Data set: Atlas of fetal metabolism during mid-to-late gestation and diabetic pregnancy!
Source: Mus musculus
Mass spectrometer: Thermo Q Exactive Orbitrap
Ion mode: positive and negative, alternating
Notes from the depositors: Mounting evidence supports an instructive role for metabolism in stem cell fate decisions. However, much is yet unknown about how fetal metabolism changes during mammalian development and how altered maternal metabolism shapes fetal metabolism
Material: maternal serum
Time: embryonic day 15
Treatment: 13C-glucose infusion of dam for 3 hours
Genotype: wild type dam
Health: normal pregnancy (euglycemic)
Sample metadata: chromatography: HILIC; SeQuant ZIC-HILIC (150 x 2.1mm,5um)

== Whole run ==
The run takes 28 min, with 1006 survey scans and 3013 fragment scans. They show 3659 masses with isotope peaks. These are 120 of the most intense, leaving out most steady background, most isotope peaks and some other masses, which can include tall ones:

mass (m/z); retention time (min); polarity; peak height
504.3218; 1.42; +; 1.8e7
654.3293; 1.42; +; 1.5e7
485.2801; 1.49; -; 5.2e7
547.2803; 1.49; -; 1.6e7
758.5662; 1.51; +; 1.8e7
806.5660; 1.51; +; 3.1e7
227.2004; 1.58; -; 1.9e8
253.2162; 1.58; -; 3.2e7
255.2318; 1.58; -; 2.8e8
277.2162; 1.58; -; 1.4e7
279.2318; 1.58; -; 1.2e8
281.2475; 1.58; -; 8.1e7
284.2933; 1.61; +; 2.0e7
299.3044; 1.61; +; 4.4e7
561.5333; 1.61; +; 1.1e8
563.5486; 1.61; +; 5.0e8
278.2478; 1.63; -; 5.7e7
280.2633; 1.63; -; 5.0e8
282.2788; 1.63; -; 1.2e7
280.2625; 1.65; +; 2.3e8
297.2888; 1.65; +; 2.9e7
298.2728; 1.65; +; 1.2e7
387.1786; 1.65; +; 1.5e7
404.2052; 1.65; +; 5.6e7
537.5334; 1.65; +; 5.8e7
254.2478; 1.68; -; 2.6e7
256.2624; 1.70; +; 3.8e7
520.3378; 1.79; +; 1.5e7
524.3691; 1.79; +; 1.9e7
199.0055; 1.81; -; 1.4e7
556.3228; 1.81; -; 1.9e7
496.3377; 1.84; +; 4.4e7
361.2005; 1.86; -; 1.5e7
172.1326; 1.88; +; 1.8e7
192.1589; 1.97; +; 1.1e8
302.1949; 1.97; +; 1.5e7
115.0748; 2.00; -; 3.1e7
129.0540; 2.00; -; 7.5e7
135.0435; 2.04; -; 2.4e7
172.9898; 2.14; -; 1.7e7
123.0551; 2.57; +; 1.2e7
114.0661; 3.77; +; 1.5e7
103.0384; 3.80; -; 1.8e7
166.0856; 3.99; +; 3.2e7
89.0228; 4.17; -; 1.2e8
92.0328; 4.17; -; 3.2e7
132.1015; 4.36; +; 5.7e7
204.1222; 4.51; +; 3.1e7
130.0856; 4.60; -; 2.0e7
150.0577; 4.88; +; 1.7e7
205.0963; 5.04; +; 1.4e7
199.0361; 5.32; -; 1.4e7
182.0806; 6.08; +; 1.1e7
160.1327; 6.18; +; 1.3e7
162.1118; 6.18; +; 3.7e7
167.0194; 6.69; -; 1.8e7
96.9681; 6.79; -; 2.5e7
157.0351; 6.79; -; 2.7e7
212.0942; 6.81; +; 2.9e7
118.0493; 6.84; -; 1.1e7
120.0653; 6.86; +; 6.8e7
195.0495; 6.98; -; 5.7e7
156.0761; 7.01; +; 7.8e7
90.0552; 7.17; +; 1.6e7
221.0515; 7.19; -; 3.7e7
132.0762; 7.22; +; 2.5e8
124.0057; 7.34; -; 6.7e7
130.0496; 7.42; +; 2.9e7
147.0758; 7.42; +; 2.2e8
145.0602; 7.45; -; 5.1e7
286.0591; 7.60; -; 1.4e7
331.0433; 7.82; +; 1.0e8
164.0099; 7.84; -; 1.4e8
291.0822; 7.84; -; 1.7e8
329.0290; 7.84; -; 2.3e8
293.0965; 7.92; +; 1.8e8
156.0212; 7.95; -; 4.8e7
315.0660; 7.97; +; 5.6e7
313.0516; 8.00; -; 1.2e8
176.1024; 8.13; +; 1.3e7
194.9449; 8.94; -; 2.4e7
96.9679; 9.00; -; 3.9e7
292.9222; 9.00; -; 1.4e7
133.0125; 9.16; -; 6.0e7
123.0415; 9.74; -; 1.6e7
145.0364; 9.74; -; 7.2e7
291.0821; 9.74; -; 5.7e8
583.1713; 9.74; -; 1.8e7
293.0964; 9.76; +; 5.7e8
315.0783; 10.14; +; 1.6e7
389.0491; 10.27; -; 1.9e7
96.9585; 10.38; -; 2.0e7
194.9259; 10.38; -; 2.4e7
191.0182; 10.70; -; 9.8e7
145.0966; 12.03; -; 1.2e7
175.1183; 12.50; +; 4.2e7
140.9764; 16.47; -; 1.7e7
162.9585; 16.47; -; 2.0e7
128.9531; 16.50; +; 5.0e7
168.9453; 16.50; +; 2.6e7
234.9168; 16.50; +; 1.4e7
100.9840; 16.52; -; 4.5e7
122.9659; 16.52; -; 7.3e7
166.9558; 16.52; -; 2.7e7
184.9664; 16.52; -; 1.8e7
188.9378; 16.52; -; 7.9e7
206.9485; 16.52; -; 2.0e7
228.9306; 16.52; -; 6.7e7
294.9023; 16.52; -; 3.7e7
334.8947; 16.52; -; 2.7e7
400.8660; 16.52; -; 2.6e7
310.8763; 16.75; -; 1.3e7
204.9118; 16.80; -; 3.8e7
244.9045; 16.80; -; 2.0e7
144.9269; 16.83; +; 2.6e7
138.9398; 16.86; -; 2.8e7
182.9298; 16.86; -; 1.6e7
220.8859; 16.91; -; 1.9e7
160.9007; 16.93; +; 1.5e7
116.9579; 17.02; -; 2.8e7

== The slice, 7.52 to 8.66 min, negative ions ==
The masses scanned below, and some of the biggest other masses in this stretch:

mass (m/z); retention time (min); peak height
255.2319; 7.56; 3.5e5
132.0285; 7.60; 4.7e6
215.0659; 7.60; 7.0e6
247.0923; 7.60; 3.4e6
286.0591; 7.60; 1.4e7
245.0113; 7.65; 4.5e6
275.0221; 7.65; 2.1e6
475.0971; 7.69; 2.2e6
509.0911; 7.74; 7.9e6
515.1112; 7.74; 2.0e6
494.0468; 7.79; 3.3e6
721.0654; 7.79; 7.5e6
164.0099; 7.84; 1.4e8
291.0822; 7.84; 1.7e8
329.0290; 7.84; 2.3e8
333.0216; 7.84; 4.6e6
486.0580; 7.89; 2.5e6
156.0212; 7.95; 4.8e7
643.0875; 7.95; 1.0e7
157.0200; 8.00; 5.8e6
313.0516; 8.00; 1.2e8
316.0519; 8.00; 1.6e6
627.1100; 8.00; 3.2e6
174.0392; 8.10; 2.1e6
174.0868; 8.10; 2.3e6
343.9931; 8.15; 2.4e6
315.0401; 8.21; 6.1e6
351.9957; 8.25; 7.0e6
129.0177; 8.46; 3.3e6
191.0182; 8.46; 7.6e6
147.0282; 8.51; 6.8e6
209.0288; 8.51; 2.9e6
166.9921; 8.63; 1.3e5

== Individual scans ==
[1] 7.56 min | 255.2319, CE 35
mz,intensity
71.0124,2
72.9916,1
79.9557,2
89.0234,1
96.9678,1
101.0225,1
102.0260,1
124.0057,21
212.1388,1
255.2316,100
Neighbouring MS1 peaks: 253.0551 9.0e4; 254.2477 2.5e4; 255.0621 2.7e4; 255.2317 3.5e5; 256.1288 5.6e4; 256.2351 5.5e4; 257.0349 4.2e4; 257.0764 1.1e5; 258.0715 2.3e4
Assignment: C16H31O2-; most likely C16H32O2 as [M-H]-. No structure assigned.

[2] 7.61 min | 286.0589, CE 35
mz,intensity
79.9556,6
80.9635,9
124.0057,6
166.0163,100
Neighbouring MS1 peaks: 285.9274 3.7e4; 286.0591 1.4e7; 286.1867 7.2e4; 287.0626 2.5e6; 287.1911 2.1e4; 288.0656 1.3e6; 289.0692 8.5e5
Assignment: C8H16NO8S-; most likely C8H17NO8S as [M-H]-. No structure assigned.

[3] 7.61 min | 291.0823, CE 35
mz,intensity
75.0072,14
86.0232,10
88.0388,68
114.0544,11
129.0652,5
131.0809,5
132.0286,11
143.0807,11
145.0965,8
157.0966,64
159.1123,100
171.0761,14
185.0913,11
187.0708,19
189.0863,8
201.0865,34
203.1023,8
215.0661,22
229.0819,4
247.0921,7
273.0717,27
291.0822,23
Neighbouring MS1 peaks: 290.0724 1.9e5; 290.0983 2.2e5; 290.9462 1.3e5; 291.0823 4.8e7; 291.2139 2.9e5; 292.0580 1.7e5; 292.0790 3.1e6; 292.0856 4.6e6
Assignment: Losses from the precursor: H2O to 273.0717. Best structure, with high confidence: EDTA, O=C(O)CN(CCN(CC(=O)O)CC(=O)O)CC(=O)O (C10H16N2O8, [M-H]-).

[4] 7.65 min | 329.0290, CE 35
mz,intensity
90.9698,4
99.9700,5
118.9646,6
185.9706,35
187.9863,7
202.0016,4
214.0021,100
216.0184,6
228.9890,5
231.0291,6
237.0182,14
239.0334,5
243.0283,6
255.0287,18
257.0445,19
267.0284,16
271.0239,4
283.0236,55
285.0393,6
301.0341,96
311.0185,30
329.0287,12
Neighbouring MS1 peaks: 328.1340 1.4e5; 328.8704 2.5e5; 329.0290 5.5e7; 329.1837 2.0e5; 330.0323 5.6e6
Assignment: Losses from the precursor: H2O to 311.0185, CO to 301.0341, CH2O2 to 283.0236, C2H2O3 to 255.0287. Best ion formula, uncertain: C16H9O8-. The call may need more than this one scan.

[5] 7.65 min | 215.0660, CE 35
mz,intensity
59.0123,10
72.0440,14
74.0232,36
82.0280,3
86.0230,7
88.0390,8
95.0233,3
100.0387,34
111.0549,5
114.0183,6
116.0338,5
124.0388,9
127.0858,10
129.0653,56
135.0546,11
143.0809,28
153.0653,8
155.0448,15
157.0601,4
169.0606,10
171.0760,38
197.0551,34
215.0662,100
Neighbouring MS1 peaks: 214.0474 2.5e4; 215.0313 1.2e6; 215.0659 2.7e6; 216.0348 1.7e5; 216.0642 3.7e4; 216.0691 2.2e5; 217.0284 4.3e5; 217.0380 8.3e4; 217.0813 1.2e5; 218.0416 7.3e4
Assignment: Losses from the precursor: H2O to 197.0551, CO2 to 171.0760, C2H4O2 to 155.0448, C3H2O3 to 129.0653.

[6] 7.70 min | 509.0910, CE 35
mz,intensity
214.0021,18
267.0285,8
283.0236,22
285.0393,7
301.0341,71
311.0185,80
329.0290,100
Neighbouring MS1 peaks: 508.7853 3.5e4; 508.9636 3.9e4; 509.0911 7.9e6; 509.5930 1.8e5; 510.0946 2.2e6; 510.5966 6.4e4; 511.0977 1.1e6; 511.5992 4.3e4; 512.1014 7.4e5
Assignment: Losses from the precursor: C6H12O6 to 329.0290. Best ion formula, uncertain: C22H21O14-.

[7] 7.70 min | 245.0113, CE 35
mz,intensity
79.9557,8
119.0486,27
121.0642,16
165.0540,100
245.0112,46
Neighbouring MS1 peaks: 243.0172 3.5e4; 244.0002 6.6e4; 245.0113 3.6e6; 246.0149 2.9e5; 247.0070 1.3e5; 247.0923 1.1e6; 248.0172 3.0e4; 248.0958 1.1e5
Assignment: Best ion formula, uncertain: C9H9O6S-. The call may need more than this one scan. Some main peaks are unassigned, so the spectrum may be mixed.

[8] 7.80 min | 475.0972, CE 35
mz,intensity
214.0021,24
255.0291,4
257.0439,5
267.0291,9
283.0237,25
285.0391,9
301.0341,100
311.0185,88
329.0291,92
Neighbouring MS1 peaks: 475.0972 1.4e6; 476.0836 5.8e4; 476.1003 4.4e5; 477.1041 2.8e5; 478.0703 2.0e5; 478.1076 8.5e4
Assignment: Unknown.

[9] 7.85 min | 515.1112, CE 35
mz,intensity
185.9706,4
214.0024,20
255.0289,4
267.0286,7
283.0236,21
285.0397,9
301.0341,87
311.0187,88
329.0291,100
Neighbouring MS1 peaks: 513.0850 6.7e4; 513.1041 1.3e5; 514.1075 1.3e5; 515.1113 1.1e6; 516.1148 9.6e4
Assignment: Candidate ion formulas, none certain: C24H23N2O9S-, score 0.13.

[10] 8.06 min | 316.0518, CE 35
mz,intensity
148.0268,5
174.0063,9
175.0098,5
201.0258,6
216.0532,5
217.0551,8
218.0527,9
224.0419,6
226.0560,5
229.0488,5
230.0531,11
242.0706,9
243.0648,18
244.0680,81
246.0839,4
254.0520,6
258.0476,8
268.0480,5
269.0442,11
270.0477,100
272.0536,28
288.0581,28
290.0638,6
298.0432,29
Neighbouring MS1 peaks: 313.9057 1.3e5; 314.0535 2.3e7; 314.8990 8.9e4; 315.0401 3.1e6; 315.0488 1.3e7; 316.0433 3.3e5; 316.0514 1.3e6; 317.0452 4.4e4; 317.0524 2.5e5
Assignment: Losses from the precursor: H2O to 298.0432, CO to 288.0581, CH2O2 to 270.0477, C3H2O3 to 230.0531.

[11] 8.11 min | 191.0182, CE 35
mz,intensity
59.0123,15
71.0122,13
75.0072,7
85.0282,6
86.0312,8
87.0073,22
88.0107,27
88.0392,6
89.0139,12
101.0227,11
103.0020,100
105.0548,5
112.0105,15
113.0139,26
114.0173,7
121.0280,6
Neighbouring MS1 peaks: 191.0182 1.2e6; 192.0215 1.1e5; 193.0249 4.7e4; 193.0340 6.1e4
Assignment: Best ion formula, uncertain: C6H7O7-. Some main peaks are unassigned, so the spectrum may be mixed.

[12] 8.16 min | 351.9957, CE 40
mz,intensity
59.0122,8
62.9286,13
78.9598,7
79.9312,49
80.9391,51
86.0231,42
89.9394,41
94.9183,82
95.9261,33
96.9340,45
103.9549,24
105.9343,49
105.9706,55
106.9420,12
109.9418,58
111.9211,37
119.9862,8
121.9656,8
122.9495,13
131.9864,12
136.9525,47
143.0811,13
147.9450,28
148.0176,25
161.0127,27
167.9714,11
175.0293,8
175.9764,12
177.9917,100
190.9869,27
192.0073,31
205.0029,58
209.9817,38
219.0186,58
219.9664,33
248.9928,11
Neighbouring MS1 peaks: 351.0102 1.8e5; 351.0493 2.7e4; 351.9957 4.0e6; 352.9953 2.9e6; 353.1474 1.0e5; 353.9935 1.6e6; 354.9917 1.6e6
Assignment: Likely inorganic or metal-containing ion.

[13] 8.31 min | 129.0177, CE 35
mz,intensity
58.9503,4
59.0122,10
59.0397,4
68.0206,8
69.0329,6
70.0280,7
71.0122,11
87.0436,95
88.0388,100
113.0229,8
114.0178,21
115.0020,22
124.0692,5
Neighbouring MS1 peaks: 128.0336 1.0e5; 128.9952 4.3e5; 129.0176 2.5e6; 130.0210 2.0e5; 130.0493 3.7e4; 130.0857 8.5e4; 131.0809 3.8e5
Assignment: Best ion formula, uncertain: C5H5O4-. Some main peaks are unassigned, so the spectrum may be mixed.

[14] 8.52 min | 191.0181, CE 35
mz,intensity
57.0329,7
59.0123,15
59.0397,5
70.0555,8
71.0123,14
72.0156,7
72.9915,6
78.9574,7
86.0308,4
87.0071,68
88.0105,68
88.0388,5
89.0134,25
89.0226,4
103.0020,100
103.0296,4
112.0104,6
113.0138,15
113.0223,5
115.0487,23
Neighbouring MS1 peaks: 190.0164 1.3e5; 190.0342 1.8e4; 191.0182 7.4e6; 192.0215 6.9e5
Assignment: C6H7O7-; most likely C6H8O7 as [M-H]-. No structure assigned. Some main peaks are unassigned, so the spectrum may be mixed.

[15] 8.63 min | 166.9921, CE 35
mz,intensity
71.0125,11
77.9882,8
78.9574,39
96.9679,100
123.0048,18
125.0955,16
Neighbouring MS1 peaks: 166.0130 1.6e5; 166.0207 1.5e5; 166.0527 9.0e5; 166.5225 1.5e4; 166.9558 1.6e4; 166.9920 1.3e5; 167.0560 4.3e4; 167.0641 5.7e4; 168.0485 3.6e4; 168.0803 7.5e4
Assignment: Likely inorganic or metal-containing ion. The spectrum may be mixed.

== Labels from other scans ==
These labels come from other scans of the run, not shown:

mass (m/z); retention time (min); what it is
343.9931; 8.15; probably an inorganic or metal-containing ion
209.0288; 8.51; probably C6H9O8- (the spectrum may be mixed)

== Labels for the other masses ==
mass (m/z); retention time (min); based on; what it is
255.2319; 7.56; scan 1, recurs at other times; probably C16H32O2 [M-H]- (perhaps background, or a peak's tail)
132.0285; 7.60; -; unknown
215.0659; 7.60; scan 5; unknown
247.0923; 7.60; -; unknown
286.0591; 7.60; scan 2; probably C8H17NO8S [M-H]-
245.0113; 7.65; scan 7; tentatively C9H9O6S- (the spectrum may be mixed)
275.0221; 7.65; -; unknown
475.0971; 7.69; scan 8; unknown
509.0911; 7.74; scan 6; tentatively C22H21O14-
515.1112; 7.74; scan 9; unknown
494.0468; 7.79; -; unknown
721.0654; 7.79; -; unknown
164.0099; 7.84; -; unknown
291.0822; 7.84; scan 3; likely EDTA, C10H16N2O8 [M-H]-, usually a lab contaminant
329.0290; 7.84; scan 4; tentatively C16H9O8-
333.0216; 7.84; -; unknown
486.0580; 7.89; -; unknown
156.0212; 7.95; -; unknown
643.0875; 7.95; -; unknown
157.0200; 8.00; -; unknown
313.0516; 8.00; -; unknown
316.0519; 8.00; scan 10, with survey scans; probably an isotope peak of 313.0516
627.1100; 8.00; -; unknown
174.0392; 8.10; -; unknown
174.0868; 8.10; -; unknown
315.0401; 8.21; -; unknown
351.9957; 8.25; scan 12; probably an inorganic or metal-containing ion
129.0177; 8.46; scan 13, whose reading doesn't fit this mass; unknown
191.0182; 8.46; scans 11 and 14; probably C6H8O7 [M-H]- (the spectrum may be mixed)
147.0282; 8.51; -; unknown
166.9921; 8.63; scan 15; probably an inorganic or metal-containing ion